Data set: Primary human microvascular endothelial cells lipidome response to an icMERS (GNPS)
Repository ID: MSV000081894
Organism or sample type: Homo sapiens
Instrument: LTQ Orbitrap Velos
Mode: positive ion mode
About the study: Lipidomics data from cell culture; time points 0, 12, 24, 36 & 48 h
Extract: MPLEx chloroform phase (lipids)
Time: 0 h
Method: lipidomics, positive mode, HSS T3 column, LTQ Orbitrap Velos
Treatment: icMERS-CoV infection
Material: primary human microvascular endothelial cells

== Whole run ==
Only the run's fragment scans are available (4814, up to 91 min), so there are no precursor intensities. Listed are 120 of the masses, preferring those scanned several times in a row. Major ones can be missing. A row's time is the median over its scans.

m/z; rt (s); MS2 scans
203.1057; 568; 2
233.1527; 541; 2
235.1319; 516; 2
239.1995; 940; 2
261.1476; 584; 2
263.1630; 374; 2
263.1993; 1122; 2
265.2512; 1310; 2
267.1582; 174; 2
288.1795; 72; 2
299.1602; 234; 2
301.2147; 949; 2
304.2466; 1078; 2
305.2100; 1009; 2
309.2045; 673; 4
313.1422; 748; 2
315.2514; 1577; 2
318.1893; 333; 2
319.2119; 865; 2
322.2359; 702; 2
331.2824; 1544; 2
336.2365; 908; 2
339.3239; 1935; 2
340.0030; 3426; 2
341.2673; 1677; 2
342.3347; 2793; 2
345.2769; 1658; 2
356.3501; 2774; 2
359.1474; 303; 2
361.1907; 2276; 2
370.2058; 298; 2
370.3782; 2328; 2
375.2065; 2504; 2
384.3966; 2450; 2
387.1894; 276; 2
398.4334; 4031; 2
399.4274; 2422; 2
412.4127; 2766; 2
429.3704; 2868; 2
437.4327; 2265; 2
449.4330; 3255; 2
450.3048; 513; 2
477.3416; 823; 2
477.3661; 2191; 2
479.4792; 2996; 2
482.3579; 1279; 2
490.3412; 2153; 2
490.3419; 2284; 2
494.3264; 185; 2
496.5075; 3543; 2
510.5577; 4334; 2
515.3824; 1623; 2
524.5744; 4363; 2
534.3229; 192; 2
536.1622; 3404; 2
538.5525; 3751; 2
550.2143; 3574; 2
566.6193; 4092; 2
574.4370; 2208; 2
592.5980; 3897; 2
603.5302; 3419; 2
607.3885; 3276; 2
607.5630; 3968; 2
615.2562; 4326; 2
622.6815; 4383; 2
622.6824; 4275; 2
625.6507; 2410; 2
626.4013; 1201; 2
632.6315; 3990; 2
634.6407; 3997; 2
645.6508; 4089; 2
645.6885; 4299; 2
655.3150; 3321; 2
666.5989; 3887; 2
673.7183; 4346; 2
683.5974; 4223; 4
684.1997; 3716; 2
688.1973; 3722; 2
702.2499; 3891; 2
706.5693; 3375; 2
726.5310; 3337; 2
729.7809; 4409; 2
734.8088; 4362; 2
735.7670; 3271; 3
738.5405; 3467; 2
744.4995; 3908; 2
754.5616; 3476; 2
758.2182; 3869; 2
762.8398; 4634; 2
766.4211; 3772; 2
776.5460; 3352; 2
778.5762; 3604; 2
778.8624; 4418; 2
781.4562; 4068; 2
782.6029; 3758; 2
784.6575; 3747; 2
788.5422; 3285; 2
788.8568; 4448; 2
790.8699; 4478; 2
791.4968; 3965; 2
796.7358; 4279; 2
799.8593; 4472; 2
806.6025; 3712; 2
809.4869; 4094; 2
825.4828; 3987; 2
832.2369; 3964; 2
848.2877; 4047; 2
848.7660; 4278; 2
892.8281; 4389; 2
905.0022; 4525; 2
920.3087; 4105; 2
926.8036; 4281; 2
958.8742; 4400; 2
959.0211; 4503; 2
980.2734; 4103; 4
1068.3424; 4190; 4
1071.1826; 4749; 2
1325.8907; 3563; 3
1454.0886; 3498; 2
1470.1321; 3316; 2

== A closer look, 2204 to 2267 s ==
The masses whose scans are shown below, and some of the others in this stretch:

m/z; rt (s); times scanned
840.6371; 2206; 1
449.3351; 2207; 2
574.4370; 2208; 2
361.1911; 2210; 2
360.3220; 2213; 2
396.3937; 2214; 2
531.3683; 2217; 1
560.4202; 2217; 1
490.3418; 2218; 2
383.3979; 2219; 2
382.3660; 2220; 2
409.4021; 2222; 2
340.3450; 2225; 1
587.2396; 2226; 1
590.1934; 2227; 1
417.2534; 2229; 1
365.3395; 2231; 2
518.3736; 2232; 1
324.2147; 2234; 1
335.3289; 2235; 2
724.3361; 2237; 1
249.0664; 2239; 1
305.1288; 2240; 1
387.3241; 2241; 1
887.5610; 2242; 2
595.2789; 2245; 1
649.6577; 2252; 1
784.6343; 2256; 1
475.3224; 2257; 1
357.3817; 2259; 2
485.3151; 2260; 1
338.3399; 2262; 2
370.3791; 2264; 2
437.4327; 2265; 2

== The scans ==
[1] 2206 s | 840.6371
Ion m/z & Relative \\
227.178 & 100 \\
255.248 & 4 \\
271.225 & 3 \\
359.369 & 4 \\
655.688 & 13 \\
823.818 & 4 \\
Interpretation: Tentatively CCCCCCCCCCCC(=O)OCCOCCOCCOCCOCCOCCOCCOCCOCCOCCOC(=O)CCCCCCCCCCC or a related isomer (C44H86O13, [M+NH4]+). A better scan would help confirm this. Confidence 0.51.
Fragment ions: 227.178 C17H23+
Ranked candidates for C44H86O13 [M+NH4]+: CCCCCCCCCCCC(=O)OCCOCCOCCOCCOCCOCCOCCOCCOCCOCCOC(=O)CCCCCCCCCCC: 0.32 | CCCCCCCCCCCCCCCC(=O)OCCOCCOCCOCCOCCOCCOCCOCCOCCOCCOC(=O)CCCCCCC: 0.06 | CCCCCCCCCCCCCC(=O)OCCOCCOCCOCCOCCOCCOCCOCCOCCOCCOC(=O)CCCCCCCCC (in silico): 0.03 | something else: 0.59

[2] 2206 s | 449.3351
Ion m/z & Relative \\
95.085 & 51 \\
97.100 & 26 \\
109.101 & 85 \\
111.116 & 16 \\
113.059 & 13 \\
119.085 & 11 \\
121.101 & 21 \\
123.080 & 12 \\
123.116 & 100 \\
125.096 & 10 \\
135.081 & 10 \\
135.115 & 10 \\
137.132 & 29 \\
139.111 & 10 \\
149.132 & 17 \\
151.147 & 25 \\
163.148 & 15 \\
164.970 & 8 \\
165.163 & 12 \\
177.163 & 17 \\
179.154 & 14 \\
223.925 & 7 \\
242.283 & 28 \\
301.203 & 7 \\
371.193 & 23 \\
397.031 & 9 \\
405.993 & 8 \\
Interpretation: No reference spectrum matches. Candidate ion formulas, none certain: C26H45N2O4+, score 0.76. The first would be C26H44N2O4 as [M+H]+. Under C26H45N2O4+: peaks explained: 242.283 C16H36N+, 179.154 C11H19N2+, 177.163 C13H21+, 165.163 C12H21+, 163.148 C12H19+, 151.147 C11H19+, 149.132 C11H17+, 139.111 C9H15O+, 137.132 C10H17+, 135.081 C9H11O+, 125.096 C8H13O+, 123.116 C9H15+, 123.080 C8H11O+, 121.101 C9H13+, 119.085 C9H11+, 113.059 C6H9O2+, 111.116 C8H15+, 109.101 C8H13+, 97.100 C7H13+, 95.085 C7H11+.

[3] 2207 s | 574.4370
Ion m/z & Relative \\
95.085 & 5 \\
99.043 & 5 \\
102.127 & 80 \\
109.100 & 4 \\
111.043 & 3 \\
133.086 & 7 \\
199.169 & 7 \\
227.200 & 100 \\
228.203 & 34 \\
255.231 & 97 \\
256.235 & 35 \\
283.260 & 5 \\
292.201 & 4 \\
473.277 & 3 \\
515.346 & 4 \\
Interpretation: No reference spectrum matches. No formula scored well. Low-mass fragments fit 133.086 C6H13O3+, 102.127 C6H16N+.

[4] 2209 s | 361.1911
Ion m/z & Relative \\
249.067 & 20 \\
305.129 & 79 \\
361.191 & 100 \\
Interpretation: C21H30O3P+; most likely C21H29O3P as [M+H]+. No structure assigned. Confidence 0.70.
Fragment ions: 249.067 C13H14O3P+ (loss of C8H16) | 305.129 C17H22O3P+ (loss of C4H8) | 361.191 C21H30O3P+ precursor
Ranked candidates for C21H29O3P [M+H]+: CC(C)(C)c1ccc(OP(C)(=O)Oc2ccc(C(C)(C)C)cc2)cc1: 0.20 | CC(C)(C)c1ccccc1OP(C)(=O)Oc1ccccc1C(C)(C)C (in silico): 0.04 | something else: 0.76

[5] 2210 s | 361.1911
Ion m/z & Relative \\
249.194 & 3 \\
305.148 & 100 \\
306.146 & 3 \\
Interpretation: Ion formula probably C21H30O3P+. A better scan would help confirm this.

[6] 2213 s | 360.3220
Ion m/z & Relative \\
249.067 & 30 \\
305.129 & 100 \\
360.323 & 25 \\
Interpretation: Ion formula C22H43NNaO+; adduct and structure open. Another ion of the same compound would help confirm this. Much of the strong signal is not assigned to this ion.

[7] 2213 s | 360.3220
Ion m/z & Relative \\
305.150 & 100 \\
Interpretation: Ion formula C22H43NNaO+; adduct and structure open. Another ion of the same compound would help confirm this. Much of the strong signal is not assigned to this ion.

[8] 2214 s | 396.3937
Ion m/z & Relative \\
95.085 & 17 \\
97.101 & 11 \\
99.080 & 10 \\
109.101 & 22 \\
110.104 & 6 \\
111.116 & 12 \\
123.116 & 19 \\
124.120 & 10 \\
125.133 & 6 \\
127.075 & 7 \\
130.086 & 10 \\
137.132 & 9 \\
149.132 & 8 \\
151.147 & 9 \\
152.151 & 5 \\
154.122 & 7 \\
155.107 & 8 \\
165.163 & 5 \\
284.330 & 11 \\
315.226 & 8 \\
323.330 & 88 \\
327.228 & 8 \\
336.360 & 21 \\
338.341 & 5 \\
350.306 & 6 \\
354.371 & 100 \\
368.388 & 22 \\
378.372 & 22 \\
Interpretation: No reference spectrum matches. Candidate ion formulas, none certain: C24H50N3O+, score 0.16. Low-mass fragments fit 165.163 C12H21+, 155.107 C9H15O2+, 154.122 C9H16NO+, 151.147 C11H19+, 149.132 C11H17+, 137.132 C10H17+, 130.086 C6H12NO2+, 127.075 C7H11O2+, 125.133 C9H17+, 123.116 C9H15+, 111.116 C8H15+, 109.101 C8H13+, 99.080 C6H11O+, 97.101 C7H13+, 95.085 C7H11+.

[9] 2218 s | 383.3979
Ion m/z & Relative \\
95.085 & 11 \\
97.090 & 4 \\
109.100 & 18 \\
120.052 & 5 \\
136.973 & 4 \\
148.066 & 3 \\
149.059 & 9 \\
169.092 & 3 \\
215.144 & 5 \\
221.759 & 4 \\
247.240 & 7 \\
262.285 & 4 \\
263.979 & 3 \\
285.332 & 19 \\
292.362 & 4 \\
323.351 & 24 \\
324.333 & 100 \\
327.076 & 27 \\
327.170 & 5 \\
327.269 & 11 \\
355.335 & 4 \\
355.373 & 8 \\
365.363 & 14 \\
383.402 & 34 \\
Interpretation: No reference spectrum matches. No formula scored well. Low-mass fragments fit 109.100 C8H13+, 95.085 C7H11+.

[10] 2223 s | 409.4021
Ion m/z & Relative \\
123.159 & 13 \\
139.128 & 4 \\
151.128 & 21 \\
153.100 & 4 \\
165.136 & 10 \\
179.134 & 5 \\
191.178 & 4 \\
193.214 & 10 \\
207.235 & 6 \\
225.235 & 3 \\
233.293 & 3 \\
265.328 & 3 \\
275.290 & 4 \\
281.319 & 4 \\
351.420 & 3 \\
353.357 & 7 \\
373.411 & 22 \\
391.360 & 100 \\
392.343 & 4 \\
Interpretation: Ion formula C27H53O2+; adduct and structure open. A better scan would help confirm this. Much of the strong signal is not assigned to this ion.

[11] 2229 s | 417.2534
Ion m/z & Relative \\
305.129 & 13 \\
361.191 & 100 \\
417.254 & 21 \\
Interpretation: C25H38O3P+; most likely C25H37O3P as [M+H]+. No structure assigned. A better scan would help confirm this. Confidence 0.84.
Fragment ions: 305.129 C17H22O3P+ (loss of C8H16) | 361.191 C21H30O3P+ (loss of C4H8) | 417.254 C25H38O3P+ precursor
Ranked candidates for C25H37O3P [M+H]+: CC(C)(C)c1ccc(OP(C)(=O)Oc2ccc(C(C)(C)C)cc2C(C)(C)C)cc1 (in silico): 0.06 | Cc1ccc(OP(O)Oc2ccc(C(C)(C)C)cc2C(C)(C)C)c(C(C)(C)C)c1: 0.04 | Cc1cc(C(C)(C)C)ccc1OP(O)Oc1ccc(C(C)(C)C)cc1C(C)(C)C: 0.03 | something else: 0.87

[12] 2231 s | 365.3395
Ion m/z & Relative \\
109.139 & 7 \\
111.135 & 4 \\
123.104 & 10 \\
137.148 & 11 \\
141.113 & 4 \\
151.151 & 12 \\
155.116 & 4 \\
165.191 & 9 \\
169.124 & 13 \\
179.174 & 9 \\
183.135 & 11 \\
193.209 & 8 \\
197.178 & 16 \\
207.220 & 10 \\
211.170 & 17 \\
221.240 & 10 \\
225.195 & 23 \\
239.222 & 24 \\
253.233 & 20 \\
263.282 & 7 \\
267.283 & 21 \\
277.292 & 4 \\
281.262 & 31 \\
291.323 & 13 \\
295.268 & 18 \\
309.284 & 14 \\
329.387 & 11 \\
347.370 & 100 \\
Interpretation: Ion formula C24H45O2+; adduct and structure open. A better scan would help confirm this. Much of the strong signal is not assigned to this ion.

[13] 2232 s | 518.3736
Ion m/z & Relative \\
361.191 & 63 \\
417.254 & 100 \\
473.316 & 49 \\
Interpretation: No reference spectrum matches. Candidate ion formulas, none certain: C31H53NO3P+, score 0.24. Losses from the precursor: C2H7N to 473.316.

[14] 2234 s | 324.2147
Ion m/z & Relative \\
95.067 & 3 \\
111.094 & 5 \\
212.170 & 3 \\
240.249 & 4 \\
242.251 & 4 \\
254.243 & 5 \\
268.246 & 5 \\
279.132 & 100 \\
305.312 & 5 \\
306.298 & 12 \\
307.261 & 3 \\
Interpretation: Ion formula probably C18H30NO4+. A better scan would help confirm this.

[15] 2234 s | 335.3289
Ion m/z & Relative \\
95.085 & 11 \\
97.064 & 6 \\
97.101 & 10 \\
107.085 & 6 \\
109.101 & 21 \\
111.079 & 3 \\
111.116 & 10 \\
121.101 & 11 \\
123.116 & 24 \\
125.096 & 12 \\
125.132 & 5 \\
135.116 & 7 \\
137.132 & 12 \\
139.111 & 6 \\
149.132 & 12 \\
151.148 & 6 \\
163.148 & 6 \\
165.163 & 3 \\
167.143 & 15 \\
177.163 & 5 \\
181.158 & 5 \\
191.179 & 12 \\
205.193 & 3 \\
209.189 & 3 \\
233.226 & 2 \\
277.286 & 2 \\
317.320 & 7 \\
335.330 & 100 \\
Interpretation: Ion formula C23H43O+; adduct and structure open. Confidence 1.00.
Fragment ions: 95.085 C7H11+ | 97.064 C6H9O+ | 97.101 C7H13+ | 107.085 C8H11+ | 109.101 C8H13+ | 111.079 C7H11O+ | 111.116 C8H15+ | 121.101 C9H13+ | 123.116 C9H15+ | 125.096 C8H13O+ | 125.132 C9H17+ | 135.116 C10H15+ | 137.132 C10H17+ (loss of C13H26O) | 139.111 C9H15O+ (loss of C14H28) | 149.132 C11H17+ (loss of C12H26O) | 151.148 C11H19+ (loss of C12H24O) | 163.148 C12H19+ (loss of C11H24O) | 165.163 C12H21+ (loss of C11H22O) | 167.143 C11H19O+ (loss of C12H24) | 177.163 C13H21+ (loss of C10H22O) | 181.158 C12H21O+ (loss of C11H22) | 191.179 C14H23+ (loss of C9H20O) | 205.193 C15H25+ (loss of C8H18O) | 209.189 C14H25O+ (loss of C9H18) | 233.226 C17H29+ (loss of C6H14O) | 277.286 C20H37+ (loss of C3H6O) | 317.320 C23H41+ (loss of H2O) | 335.330 C23H43O+ precursor

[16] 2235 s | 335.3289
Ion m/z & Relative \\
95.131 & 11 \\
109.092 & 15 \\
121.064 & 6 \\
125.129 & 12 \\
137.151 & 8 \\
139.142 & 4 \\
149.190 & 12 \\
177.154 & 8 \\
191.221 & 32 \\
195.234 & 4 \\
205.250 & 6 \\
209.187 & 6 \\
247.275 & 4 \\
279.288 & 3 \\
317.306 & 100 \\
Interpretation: Ion formula C23H43O+; adduct and structure open. A better scan would help confirm this. Much of the strong signal is not assigned to this ion.

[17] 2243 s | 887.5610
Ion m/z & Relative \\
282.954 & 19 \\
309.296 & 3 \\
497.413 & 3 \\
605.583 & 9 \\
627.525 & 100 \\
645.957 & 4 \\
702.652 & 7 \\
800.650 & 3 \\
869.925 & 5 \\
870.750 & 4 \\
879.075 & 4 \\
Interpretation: Probably PI 38:4, C47H83O13P, as [M+H]+. Confidence 0.75.
Fragment ions: 605.583 C40H77O3+

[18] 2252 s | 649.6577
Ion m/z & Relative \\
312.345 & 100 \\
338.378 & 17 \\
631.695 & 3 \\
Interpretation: Ion formula C42H85N2O2+; adduct and structure open. A better scan would help confirm this. Much of the strong signal is not assigned to this ion.

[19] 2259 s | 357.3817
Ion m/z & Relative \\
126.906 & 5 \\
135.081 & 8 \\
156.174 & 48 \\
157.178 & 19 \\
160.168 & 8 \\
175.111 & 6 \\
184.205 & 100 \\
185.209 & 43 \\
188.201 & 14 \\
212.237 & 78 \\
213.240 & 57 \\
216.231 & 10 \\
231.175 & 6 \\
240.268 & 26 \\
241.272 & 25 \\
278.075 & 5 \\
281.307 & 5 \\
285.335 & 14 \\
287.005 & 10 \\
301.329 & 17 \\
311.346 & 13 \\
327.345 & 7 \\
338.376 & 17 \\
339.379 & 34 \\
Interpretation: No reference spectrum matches. No formula scored well. Low-mass fragments fit 160.168 C9H22NO+, 156.174 C10H22N+, 135.081 C9H11O+.

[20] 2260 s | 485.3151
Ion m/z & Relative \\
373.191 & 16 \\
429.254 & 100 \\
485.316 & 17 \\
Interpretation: Ion formula probably C30H46O3P+. Confidence 0.60. Class: Benzene and substituted derivatives.
Fragment ions: 373.191 C22H30O3P+ (loss of C8H16) | 429.254 C26H38O3P+ (loss of C4H8) | 485.316 C30H46O3P+ precursor

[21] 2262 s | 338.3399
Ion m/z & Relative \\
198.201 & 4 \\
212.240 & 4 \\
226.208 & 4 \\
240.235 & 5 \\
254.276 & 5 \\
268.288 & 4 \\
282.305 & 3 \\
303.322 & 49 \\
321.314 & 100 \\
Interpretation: Ion formula C22H44NO+; adduct and structure open. A better scan would help confirm this. Confidence 0.98.
Fragment ions: 321.314 C22H41O+ (loss of NH3)

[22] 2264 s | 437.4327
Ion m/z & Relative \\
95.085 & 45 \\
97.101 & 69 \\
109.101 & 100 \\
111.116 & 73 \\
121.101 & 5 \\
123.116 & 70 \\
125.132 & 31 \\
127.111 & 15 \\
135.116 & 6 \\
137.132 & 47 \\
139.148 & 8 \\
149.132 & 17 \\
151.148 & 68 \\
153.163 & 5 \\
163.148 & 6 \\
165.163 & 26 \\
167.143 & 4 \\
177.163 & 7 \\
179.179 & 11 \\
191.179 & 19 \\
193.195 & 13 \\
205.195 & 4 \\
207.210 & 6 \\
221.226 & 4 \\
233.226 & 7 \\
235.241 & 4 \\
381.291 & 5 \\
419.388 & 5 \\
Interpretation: C29H57O2+; most likely C29H56O2 as [M+H]+. No structure assigned. Confidence 0.86.
Fragment ions: 95.085 C7H11+ | 97.101 C7H13+ | 109.101 C8H13+ | 111.116 C8H15+ | 121.101 C9H13+ | 123.116 C9H15+ | 125.132 C9H17+ | 127.111 C8H15O+ | 135.116 C10H15+ | 137.132 C10H17+ | 139.148 C10H19+ | 149.132 C11H17+ | 151.148 C11H19+ | 153.163 C11H21+ | 163.148 C12H19+ | 165.163 C12H21+ | 177.163 C13H21+ | 179.179 C13H23+ | 191.179 C14H23+ | 193.195 C14H25+ | 207.210 C15H27+ | 221.226 C16H29+ | 233.226 C17H29+ | 235.241 C17H31+

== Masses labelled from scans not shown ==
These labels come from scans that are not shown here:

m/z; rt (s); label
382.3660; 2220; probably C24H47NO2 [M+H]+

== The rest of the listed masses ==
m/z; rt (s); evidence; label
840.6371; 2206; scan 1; tentatively CCCCCCCCCCCC(=O)OCCOCCOCCOCCOCCOCCOCCOCCOCCOCCOC(=O)CCCCCCCCCCC or an isomer, C44H86O13 [M+NH4]+, usually a lab contaminant
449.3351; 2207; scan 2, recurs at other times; unassigned (perhaps background, or a peak's tail)
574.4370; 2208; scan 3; unassigned
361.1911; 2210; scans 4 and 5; probably C21H29O3P [M+H]+
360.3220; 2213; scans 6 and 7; probably C22H43NNaO+ (the spectrum may be mixed)
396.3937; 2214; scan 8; unassigned
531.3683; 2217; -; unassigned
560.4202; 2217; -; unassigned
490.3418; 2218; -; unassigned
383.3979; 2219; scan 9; unassigned
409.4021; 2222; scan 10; probably C27H53O2+ (the spectrum may be mixed)
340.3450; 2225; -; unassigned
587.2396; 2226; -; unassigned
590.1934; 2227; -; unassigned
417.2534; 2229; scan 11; probably C25H37O3P [M+H]+
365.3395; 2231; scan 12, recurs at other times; probably C24H45O2+ (the spectrum may be mixed) (perhaps background, or a peak's tail)
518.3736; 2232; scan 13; unassigned
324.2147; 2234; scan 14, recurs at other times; tentatively C18H30NO4+ (perhaps background, or a peak's tail)
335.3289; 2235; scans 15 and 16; C23H43O+
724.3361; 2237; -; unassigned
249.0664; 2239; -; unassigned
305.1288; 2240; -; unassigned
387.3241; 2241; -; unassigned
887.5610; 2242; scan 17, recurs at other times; likely PI 38:4, C47H83O13P [M+H]+ (perhaps background, or a peak's tail)
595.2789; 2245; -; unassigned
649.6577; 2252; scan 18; probably C42H85N2O2+ (the spectrum may be mixed)
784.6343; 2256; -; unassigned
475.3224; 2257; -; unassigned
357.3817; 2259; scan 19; unassigned
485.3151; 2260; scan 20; tentatively C30H46O3P+
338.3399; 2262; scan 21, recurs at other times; probably C22H44NO+ (perhaps background, or a peak's tail)
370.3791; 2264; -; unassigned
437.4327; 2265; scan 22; probably C29H56O2 [M+H]+